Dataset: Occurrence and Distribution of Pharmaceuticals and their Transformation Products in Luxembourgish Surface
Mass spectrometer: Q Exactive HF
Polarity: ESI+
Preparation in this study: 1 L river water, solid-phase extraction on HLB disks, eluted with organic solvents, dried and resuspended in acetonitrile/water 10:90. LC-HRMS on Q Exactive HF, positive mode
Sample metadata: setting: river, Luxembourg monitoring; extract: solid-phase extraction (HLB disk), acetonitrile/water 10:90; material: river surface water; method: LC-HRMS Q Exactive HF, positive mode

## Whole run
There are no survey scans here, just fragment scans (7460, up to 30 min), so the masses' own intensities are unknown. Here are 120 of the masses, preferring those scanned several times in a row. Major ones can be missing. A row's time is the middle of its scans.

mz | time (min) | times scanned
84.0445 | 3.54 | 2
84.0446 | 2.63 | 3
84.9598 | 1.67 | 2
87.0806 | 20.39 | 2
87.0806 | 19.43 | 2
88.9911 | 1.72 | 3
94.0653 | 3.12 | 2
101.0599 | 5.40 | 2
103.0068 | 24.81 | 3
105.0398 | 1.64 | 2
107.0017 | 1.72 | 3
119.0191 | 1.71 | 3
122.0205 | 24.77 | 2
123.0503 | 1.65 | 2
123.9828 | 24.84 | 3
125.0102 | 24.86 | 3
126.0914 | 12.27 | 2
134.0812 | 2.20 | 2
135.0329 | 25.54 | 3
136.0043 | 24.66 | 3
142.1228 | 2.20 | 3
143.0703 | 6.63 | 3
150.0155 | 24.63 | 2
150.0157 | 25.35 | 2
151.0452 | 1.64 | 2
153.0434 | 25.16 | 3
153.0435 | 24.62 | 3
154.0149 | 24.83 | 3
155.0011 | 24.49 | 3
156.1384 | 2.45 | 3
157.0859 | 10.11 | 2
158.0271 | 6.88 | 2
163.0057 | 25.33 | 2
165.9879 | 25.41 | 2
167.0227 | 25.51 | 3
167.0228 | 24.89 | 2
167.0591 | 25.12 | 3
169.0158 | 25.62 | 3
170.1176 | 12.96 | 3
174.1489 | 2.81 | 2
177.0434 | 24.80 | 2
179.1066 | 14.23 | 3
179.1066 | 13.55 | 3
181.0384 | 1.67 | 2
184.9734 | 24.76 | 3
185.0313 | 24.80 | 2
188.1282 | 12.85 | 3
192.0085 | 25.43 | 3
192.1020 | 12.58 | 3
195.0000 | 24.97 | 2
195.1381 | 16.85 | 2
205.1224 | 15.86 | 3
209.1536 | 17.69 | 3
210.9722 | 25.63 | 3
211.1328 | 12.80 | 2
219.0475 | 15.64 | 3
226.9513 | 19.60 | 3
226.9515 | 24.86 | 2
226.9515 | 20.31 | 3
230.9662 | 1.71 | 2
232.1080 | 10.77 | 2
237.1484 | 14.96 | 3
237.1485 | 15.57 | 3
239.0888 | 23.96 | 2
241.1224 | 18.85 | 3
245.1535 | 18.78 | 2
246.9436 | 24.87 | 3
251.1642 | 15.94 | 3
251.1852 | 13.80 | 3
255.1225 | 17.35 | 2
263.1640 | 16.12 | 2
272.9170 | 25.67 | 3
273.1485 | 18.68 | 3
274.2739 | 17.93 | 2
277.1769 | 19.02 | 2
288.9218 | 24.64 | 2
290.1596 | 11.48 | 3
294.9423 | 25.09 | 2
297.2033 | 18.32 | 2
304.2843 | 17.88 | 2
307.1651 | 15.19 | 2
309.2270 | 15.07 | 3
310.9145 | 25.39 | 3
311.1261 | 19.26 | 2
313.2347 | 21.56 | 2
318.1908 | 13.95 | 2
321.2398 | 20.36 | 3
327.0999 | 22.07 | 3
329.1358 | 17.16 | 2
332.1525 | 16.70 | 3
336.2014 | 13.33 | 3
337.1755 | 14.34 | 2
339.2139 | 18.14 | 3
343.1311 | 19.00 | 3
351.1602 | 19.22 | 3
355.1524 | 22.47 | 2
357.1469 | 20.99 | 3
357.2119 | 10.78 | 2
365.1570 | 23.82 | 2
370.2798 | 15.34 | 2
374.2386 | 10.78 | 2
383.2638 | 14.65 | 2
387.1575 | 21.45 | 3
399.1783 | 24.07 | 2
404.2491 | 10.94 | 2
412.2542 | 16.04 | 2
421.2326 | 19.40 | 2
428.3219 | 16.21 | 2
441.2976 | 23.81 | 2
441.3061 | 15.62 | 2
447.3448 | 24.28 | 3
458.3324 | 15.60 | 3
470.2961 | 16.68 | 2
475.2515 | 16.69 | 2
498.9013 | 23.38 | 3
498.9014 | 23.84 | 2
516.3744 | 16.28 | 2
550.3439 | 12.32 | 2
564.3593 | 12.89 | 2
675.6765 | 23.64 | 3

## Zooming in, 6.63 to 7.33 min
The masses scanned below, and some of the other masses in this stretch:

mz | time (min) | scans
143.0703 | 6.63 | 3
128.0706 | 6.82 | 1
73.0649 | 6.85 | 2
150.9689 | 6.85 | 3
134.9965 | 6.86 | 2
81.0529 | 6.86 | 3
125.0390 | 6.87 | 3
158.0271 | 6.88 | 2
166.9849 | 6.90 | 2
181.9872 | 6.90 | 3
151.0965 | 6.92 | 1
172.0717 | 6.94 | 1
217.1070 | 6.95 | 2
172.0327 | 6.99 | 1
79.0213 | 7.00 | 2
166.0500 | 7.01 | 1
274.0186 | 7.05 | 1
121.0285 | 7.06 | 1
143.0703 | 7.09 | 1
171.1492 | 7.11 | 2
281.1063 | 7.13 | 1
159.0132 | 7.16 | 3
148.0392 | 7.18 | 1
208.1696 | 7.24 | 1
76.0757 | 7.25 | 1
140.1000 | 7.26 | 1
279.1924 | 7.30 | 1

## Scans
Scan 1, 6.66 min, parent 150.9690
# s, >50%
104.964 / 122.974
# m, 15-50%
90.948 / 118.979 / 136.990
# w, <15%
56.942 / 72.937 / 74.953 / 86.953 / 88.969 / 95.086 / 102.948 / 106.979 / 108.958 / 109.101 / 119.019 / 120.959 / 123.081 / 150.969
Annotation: Likely inorganic or metal-containing ion.

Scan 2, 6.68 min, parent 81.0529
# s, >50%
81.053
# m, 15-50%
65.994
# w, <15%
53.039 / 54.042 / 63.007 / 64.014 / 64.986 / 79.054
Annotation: Tentative composition C5H6N+. What was isolated is the M+1 isotope of that ion.

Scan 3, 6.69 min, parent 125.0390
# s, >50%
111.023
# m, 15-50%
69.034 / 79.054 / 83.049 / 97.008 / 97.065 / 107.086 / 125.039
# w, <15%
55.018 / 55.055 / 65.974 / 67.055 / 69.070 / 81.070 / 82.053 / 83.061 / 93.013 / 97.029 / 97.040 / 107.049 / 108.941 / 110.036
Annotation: Losses from the precursor: C2H4 to 97.008. No confident formula. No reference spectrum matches.

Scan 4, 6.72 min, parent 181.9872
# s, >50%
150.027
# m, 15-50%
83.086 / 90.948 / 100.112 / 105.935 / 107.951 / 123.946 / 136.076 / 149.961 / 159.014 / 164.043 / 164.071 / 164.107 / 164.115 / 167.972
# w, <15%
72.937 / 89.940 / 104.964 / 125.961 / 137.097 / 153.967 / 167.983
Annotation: Likely inorganic or metal-containing ion.

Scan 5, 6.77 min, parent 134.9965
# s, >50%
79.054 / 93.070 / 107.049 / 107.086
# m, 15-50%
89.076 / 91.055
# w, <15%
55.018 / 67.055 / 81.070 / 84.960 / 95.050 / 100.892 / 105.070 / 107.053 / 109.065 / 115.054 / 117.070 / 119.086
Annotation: Small ions: 55.018 C3H3O+. No confident formula. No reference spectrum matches.

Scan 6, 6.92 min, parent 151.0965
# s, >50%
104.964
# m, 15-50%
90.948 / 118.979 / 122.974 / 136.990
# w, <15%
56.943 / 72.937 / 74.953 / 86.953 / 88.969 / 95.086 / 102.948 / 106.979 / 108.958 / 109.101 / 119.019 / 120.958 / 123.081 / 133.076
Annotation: Likely formula C6H14O4 ([M+H]+, ion C6H15O4+). Much of the strong signal is not assigned to this ion.

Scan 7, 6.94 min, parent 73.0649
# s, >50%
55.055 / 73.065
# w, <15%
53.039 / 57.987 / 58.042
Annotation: Likely formula C4H8O ([M+H]+, ion C4H9O+). Likely class: Organooxygen compounds.
Ranked candidates for C4H8O [M+H]+:
- Butanone, CCC(C)=O, p=0.47
- 2-methylpropanal, CC(C)C=O, p=0.11
- not listed, p=0.42
Peak assignments:
- 55.055 = C4H7+ loss of H2O
- 73.065 = precursor

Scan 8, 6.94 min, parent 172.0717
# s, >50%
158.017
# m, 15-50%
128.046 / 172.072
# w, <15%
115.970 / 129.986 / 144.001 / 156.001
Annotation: Tentative composition C6H10N3O3+. Much of the strong signal is not assigned to this ion.

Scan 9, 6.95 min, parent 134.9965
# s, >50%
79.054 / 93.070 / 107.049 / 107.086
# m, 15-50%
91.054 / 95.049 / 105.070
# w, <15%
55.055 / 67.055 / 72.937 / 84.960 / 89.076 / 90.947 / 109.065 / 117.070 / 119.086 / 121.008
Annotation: No confident formula. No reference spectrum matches.

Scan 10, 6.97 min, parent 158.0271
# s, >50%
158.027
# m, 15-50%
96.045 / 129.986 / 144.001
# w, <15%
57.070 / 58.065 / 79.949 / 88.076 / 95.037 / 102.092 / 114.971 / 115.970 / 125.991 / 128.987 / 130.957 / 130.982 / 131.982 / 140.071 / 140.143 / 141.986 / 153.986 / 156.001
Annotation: Small ions: 96.045 C5H6NO+. No confident formula. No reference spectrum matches.

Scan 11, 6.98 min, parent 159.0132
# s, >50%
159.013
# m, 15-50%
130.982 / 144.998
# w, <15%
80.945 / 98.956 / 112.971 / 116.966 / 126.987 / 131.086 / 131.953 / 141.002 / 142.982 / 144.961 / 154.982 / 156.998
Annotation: Likely inorganic or metal-containing ion. This scan alone may not settle the call.

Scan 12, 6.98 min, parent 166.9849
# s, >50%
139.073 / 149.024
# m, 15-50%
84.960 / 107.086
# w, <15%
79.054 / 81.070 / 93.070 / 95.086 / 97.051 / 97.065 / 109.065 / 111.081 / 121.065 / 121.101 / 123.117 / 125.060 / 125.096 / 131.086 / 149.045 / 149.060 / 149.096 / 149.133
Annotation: No confident formula. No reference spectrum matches.

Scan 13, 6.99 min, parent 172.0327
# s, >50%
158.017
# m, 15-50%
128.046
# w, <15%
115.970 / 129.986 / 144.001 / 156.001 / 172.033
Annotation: Likely metal adduct ion.

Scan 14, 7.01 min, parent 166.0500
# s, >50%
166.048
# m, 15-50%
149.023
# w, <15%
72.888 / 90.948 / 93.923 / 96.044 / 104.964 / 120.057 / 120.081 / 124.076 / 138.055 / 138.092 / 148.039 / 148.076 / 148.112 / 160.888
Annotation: Losses from the precursor: NH3 to 149.023, H2O to 148.039, CO to 138.055. Small ions: 138.055 C7H8NO2+. No confident formula. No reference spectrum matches.

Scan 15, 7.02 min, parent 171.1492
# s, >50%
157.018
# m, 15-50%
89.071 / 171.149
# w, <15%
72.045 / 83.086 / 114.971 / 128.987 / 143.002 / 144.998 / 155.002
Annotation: Tentative composition C9H19N2O+. Much of the strong signal is not assigned to this ion.

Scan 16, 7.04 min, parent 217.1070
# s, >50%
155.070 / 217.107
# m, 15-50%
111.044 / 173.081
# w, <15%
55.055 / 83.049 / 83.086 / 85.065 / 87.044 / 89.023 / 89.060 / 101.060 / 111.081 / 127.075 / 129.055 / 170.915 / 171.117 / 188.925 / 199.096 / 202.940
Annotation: Likely formula C10H16O5 ([M+H]+, ion C10H17O5+).
Ranked candidates:
- Lactone G (AA-DEG), O=C1CCCCC(=O)OCCOCCO1 as [M+H]+, p=0.21
- bis(2-hydroxyethyl) hexanedioate, O=C(CCCCC(=O)OCCO)OCCO as [M+H-H2O]+, p=0.06
- not listed, p=0.73
Peak assignments:
- 55.055 = C4H7+ loss of C6H10O5
- 83.049 = C5H7O+ loss of C5H10O4
- 83.086 = C6H11+ loss of C4H6O5
- 89.023 = C3H5O3+ loss of C7H12O2
- 101.060 = C5H9O2+ loss of C5H8O3
- 111.044 = C6H7O2+ loss of C4H10O3
- 127.075 = C7H11O2+ loss of C3H6O3
- 129.055 = C6H9O3+ loss of C4H8O2
- 155.070 = C8H11O3+ loss of C2H6O2
- 173.081 = C8H13O4+ loss of C2H4O
- 199.096 = C10H15O4+ loss of H2O
- 217.107 = precursor

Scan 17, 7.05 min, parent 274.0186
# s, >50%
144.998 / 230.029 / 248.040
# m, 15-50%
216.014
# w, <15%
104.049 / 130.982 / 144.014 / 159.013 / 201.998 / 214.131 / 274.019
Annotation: Losses from the precursor: CO2 to 230.029. Small ions: 104.049 C7H6N+. No confident formula. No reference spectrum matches.

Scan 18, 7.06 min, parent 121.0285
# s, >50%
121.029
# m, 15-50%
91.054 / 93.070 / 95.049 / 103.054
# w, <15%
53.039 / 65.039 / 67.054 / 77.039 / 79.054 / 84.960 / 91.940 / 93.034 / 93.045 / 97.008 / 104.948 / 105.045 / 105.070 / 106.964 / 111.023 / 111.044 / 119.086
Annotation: Ion formula C7H5O2+; adduct and structure open.

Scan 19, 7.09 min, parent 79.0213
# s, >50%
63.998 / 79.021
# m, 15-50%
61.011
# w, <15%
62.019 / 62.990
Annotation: [M+H]+ of C2H6OS: Dimethyl sulfoxide, C[S+](C)[O-].
Ranked candidates for C2H6OS [M+H]+:
- Dimethyl sulfoxide, C[S+](C)[O-], p=0.90
- not listed, p=0.10
Peak assignments:
- 61.011 = C2H5S+ loss of H2O
- 79.021 = precursor

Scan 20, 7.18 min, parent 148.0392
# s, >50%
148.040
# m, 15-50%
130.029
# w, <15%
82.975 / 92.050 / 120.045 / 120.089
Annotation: Ion formula C8H6NO2+; adduct and structure open.
Peak assignments:
- 92.050 = C6H6N+ loss of C2O2
- 120.045 = C7H6NO+ loss of CO
- 148.040 = precursor

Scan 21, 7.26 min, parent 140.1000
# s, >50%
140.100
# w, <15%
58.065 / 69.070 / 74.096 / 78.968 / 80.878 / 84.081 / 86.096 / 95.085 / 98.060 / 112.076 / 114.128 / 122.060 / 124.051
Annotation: No confident formula. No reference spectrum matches.

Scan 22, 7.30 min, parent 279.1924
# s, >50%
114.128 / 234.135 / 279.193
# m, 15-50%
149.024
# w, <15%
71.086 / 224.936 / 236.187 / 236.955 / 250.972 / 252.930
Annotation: Losses from the precursor: C2H7N to 234.135. Small ions: 114.128 C7H16N+. No confident formula. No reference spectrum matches.

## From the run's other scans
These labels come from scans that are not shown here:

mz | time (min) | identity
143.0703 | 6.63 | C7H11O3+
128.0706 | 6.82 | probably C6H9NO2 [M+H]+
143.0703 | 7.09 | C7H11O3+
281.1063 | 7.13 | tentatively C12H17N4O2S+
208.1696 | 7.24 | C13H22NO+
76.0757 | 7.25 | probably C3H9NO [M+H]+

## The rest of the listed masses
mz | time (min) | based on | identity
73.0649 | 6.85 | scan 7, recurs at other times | probably C4H8O [M+H]+ (perhaps background, or a peak's tail)
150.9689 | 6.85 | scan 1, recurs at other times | probably an inorganic or metal-containing ion (perhaps background, or a peak's tail)
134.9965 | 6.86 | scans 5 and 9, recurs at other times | unknown (perhaps background, or a peak's tail)
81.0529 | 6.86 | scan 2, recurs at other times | perhaps an isotope peak of C5H6N+ (perhaps background, or a peak's tail)
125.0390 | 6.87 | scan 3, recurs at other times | unknown (perhaps background, or a peak's tail)
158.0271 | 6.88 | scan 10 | unknown
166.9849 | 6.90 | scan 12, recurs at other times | unknown (perhaps background, or a peak's tail)
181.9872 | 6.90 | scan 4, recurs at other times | probably an inorganic or metal-containing ion (perhaps background, or a peak's tail)
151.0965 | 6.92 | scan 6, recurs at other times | probably C6H14O4 [M+H]+ (the spectrum may be mixed) (perhaps background, or a peak's tail)
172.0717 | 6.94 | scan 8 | tentatively C6H10N3O3+ (the spectrum may be mixed)
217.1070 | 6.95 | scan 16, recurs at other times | probably C10H16O5 [M+H]+ (perhaps background, or a peak's tail)
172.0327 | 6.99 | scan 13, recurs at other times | probably a metal adduct ion (perhaps background, or a peak's tail)
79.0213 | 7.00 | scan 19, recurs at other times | Dimethyl sulfoxide, C2H6OS [M+H]+, usually a lab contaminant (perhaps background, or a peak's tail)
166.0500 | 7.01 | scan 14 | unknown
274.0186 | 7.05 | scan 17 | unknown
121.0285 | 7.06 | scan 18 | probably C7H5O2+
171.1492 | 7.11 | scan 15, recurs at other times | tentatively C9H19N2O+ (the spectrum may be mixed) (perhaps background, or a peak's tail)
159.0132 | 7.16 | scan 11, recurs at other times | probably an inorganic or metal-containing ion (perhaps background, or a peak's tail)
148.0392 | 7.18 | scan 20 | C8H6NO2+
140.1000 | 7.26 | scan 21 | unknown
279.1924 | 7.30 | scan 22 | unknown